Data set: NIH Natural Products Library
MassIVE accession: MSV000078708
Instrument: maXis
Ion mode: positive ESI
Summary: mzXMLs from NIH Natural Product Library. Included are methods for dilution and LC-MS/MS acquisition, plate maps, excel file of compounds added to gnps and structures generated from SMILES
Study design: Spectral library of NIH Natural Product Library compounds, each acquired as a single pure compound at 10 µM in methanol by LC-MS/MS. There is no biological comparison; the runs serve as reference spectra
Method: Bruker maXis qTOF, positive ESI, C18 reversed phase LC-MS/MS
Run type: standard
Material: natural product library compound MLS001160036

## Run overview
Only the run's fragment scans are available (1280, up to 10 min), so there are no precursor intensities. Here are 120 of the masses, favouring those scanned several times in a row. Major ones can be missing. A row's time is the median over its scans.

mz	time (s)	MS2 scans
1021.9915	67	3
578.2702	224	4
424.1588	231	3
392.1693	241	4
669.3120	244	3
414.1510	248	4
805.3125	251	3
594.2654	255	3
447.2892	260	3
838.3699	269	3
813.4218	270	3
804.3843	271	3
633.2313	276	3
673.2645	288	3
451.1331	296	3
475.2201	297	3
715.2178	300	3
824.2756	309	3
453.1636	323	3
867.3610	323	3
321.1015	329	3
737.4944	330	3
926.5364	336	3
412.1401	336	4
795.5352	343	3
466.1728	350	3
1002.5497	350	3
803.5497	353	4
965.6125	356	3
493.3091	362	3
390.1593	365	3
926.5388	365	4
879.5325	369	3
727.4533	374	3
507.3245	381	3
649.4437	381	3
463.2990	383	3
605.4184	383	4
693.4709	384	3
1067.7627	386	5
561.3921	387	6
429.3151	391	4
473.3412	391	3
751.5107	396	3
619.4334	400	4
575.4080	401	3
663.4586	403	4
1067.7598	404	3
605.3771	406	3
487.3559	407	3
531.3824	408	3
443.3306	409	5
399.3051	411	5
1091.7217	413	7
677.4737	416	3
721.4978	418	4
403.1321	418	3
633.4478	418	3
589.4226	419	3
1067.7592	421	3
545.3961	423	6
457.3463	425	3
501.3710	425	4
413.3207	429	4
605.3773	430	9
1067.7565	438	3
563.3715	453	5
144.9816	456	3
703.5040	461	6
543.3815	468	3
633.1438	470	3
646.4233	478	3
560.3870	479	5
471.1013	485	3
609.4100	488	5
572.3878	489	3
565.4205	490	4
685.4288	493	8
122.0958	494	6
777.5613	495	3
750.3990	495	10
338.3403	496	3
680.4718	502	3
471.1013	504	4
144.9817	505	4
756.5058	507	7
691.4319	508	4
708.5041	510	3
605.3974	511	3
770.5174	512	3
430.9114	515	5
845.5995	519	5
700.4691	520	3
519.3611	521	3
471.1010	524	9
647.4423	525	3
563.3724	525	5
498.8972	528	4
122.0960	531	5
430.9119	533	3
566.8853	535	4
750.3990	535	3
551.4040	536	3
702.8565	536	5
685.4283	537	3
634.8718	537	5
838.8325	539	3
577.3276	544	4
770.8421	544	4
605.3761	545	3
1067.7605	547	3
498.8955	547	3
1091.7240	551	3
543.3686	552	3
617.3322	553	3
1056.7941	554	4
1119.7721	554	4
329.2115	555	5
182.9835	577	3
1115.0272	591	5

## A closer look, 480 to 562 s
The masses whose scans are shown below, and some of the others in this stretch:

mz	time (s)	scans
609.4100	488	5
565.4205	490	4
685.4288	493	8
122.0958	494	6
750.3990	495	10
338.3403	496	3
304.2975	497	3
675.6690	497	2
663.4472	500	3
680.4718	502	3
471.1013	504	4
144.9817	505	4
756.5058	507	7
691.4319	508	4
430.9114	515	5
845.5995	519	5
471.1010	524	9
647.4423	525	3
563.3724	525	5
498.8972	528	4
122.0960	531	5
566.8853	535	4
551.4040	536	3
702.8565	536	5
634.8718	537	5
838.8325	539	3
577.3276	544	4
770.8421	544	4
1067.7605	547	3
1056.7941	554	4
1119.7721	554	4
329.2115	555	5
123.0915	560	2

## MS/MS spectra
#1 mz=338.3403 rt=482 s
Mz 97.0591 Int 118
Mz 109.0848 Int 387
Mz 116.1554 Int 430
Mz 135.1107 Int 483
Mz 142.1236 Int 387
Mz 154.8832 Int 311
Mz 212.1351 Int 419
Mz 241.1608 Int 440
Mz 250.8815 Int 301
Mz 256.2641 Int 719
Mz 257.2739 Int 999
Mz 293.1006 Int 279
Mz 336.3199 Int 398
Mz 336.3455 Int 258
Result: Ion formula probably C22H44NO+. This scan alone may not settle the call. Some main peaks are unassigned, so the spectrum may be mixed.

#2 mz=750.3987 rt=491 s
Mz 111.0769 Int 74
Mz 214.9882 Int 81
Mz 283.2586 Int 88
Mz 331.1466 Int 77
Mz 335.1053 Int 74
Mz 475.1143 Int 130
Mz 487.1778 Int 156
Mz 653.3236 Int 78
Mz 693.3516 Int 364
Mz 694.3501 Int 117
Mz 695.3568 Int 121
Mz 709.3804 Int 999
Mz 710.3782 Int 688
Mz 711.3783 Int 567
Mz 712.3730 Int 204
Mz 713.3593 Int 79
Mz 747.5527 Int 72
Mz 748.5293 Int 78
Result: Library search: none. Candidate ion formulas, none certain: C32H65NO16P+ 0.09.

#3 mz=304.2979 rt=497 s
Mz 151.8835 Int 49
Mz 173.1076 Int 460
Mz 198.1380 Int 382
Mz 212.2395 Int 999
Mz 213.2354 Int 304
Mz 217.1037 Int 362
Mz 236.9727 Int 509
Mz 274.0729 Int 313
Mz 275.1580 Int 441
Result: [M]+ of C21H38N; a weak lead is Benzododecinium, CCCCCCCCCCCC[N+](C)(C)Cc1ccccc1 or something close to it. Some main peaks are unassigned, so the spectrum may be mixed.

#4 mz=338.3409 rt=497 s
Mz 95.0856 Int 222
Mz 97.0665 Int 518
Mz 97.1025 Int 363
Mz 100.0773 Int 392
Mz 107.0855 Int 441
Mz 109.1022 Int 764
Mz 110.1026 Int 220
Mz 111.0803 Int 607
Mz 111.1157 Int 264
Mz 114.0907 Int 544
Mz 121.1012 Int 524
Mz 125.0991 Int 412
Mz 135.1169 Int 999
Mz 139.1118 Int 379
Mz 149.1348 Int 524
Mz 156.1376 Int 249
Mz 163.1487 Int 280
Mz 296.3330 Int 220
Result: C22H43NO, [M+H]+: FA 22:1 amide or an isomer (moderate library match).
Peak assignments: 296.3330 = C20H42N+ (loss of C2H2O) | 163.1487 = C12H19+ | 156.1376 = C9H18NO+ | 139.1118 = C9H15O+ | 135.1169 = C10H15+ | 121.1012 = C9H13+ | 114.0907 = C6H12NO+ | 111.1157 = C8H15+ | 109.1022 = C8H13+ | 107.0855 = C8H11+ | 100.0773 = C5H10NO+ | 97.1025 = C7H13+ | 95.0856 = C7H11+

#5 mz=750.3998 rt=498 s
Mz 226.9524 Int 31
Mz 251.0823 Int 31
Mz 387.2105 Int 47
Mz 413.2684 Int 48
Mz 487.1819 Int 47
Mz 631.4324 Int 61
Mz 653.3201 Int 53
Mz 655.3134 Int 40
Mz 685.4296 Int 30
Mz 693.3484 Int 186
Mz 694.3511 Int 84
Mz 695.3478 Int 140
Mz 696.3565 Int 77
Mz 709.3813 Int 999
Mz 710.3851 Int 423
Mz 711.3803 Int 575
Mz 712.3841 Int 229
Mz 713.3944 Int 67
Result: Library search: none. Candidate ion formulas, none certain: C37H61NNaO13+ 0.10.

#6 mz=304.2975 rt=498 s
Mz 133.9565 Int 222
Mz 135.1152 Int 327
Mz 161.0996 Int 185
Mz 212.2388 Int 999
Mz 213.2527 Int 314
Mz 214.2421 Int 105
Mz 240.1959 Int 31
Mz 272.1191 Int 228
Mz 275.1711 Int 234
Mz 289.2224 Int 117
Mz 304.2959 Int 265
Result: [M]+ of C21H38N; a weak lead is Benzododecinium, CCCCCCCCCCCC[N+](C)(C)Cc1ccccc1 or something close to it. Some main peaks are unassigned, so the spectrum may be mixed.

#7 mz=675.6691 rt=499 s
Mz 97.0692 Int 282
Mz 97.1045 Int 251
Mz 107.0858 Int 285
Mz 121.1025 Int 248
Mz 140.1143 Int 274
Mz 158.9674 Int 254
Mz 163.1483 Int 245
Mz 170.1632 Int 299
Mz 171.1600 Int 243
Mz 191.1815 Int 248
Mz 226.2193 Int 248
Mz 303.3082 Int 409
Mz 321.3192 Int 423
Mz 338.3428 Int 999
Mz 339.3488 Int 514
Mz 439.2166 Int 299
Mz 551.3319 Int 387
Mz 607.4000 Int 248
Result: Elutes with scan 4, and together they fit one molecule, C22H43NO, as [M+H]+ there and [2M+H]+ here. The ion is then C44H87N2O2+.

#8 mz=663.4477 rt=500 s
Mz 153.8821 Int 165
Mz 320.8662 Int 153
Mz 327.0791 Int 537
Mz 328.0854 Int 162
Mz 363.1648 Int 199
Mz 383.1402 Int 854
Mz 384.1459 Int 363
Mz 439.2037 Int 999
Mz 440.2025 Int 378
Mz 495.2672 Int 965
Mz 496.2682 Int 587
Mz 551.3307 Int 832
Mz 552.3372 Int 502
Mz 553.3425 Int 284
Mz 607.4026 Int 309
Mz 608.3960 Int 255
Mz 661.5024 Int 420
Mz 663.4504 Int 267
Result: [M+H]+ of C42H63O4P; best candidate, uncertain: Tris(2,4-di-tert-butylphenyl)phosphate, CC(C)(C)c1ccc(OP(=O)(Oc2ccc(C(C)(C)C)cc2C(C)(C)C)Oc2ccc(C(C)(C)C)cc2C(C)(C)C)c(C(C)(C)C)c1. Class: Organic phosphoric acids and derivatives.
Peak assignments: 663.4504 = precursor | 553.3425 = C34H50O4P+ | 551.3307 = C34H48O4P+ | 495.2672 = C30H40O4P+ | 439.2037 = C26H32O4P+ | 383.1402 = C22H24O4P+
Structure candidates for C42H63O4P [M+H]+, most likely first: Tris(2,4-di-tert-butylphenyl)phosphate, CC(C)(C)c1ccc(OP(=O)(Oc2ccc(C(C)(C)C)cc2C(C)(C)C)Oc2ccc(C(C)(C)C)cc2C(C)(C)C)c(C(C)(C)C)c1: 0.52 | tris(2,6-ditert-butylphenyl) phosphate, CC(C)(C)c1cccc(C(C)(C)C)c1OP(=O)(Oc1c(C(C)(C)C)cccc1C(C)(C)C)Oc1c(C(C)(C)C)cccc1C(C)(C)C: 0.04 | something else: 0.44

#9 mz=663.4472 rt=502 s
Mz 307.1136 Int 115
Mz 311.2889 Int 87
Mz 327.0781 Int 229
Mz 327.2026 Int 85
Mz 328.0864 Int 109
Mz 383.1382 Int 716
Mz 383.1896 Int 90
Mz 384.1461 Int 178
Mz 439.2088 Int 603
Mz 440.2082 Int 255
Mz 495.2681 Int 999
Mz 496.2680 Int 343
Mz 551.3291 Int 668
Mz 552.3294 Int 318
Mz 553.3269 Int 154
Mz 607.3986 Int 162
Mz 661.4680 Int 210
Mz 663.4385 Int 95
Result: Level 3: C42H63O4P | [M+H]+ | Tris(2,4-di-tert-butylphenyl)phosphate or isomer | CC(C)(C)c1ccc(OP(=O)(Oc2ccc(C(C)(C)C)cc2C(C)(C)C)Oc2ccc(C(C)(C)C)cc2C(C)(C)C)c(C(C)(C)C)c1.
Peak assignments: 551.3291 = C34H48O4P+ | 495.2681 = C30H40O4P+ | 439.2088 = C26H32O4P+ | 383.1382 = C22H24O4P+

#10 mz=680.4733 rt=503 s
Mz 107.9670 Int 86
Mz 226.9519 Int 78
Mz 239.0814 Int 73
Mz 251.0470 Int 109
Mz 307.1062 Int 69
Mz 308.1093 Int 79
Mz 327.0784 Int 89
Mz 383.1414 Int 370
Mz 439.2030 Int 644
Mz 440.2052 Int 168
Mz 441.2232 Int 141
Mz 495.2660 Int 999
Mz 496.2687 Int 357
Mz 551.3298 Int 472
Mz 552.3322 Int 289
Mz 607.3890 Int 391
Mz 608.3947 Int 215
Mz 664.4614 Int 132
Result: Comes out with scan 8, and the two masses fit one molecule, C42H63O4P, as [M+H]+ there and [M+NH4]+ here. That would make the ion C42H67NO4P+.
Peak assignments: 608.3947 = C37H55NO4P+ (loss of C5H12) | 607.3890 = C38H56O4P+ (loss of C4H11N) | 551.3298 = C34H48O4P+ | 495.2660 = C30H40O4P+ | 441.2232 = C26H34O4P+ | 439.2030 = C26H32O4P+ | 383.1414 = C22H24O4P+ | 239.0814 = C12H16O3P+

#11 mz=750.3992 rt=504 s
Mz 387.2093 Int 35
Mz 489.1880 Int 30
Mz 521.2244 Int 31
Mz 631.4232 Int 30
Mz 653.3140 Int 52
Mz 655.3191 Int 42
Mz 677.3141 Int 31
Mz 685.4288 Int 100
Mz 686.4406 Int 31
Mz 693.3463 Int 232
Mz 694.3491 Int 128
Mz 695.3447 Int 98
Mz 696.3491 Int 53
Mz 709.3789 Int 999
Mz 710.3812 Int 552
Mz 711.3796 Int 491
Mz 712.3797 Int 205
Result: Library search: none. Candidate ion formulas, none certain: C47H60NO3S2+ 0.35.

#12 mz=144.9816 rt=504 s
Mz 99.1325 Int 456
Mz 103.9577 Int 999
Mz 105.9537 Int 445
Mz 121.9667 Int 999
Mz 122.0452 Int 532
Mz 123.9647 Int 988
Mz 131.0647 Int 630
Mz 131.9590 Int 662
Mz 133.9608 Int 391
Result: Likely inorganic or metal-containing ion.

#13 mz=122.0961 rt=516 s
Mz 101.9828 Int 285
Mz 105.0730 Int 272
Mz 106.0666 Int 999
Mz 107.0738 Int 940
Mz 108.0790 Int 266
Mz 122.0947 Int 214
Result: Likely formula C8H11N ([M+H]+, ion C8H12N+).
Peak assignments: 106.0666 = C7H8N+ (loss of CH4)
Structure candidates for C8H11N [M+H]+, most likely first: N,N-Dimethylaniline, CN(C)c1ccccc1: 0.36 | 2,4-Dimethylaniline, Cc1ccc(N)c(C)c1: 0.08 | 2,5-Xylidine, Cc1ccc(C)c(N)c1: 0.07 | 2,4,6-Trimethylpyridine, Cc1cc(C)nc(C)c1: 0.05 | something else: 0.44

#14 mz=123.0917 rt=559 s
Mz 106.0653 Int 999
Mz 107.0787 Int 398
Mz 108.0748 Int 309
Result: Likely formula C7H10N2 ([M+H]+, ion C7H11N2+).
Peak assignments: 106.0653 = C7H8N+ (loss of NH3)
Structure candidates for C7H10N2 [M+H]+, most likely first: 2-(2-Aminoethyl)pyridine, NCCc1ccccn1: 0.36 | 2,6-diaminotoluene, Cc1c(N)cccc1N: 0.13 | 2-pyridin-4-ylethanamine, NCCc1ccncc1: 0.04 | something else: 0.47

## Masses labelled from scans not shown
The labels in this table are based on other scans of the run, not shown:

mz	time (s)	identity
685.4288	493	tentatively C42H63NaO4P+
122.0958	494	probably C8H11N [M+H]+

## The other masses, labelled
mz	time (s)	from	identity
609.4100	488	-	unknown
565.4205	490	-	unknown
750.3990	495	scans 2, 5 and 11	unknown
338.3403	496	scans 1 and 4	tentatively FA 22:1 amide or an isomer, C22H43NO [M+H]+, usually a lab contaminant
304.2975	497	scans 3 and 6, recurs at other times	tentatively Benzododecinium or an isomer, C21H38N [M]+ (the spectrum may be mixed), usually a lab contaminant (perhaps background, or a peak's tail)
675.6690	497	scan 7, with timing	probably [2M+H]+ of the molecule that gives 338.3403 (tentatively FA 22:1 amide or an isomer), usually a lab contaminant
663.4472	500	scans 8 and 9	tentatively Tris(2,4-di-tert-butylphenyl)phosphate, C42H63O4P [M+H]+, usually a lab contaminant
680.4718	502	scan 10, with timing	probably [M+NH4]+ of the molecule that gives 663.4472 (tentatively Tris(2,4-di-tert-butylphenyl)phosphate), usually a lab contaminant
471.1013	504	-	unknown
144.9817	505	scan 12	probably an inorganic or metal-containing ion
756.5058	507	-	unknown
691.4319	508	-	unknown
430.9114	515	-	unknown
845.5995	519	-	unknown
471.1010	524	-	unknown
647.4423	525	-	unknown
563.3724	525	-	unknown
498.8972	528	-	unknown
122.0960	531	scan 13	probably C8H11N [M+H]+
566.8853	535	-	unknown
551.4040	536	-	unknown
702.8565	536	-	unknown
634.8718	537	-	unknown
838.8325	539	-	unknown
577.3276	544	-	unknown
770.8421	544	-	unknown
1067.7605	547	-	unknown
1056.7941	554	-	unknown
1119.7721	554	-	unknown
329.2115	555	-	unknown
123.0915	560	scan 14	probably C7H10N2 [M+H]+

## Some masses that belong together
- At 496 s, 2 masses probably come from one molecule, tentatively FA 22:1 amide or an isomer (C22H43NO), usually a lab contaminant: 338.3403 [M+H]+ and 675.6690 [2M+H]+.
- At 500 s, 2 masses probably come from one molecule, tentatively Tris(2,4-di-tert-butylphenyl)phosphate (C42H63O4P), usually a lab contaminant: 663.4472 [M+H]+ and 680.4718 [M+NH4]+.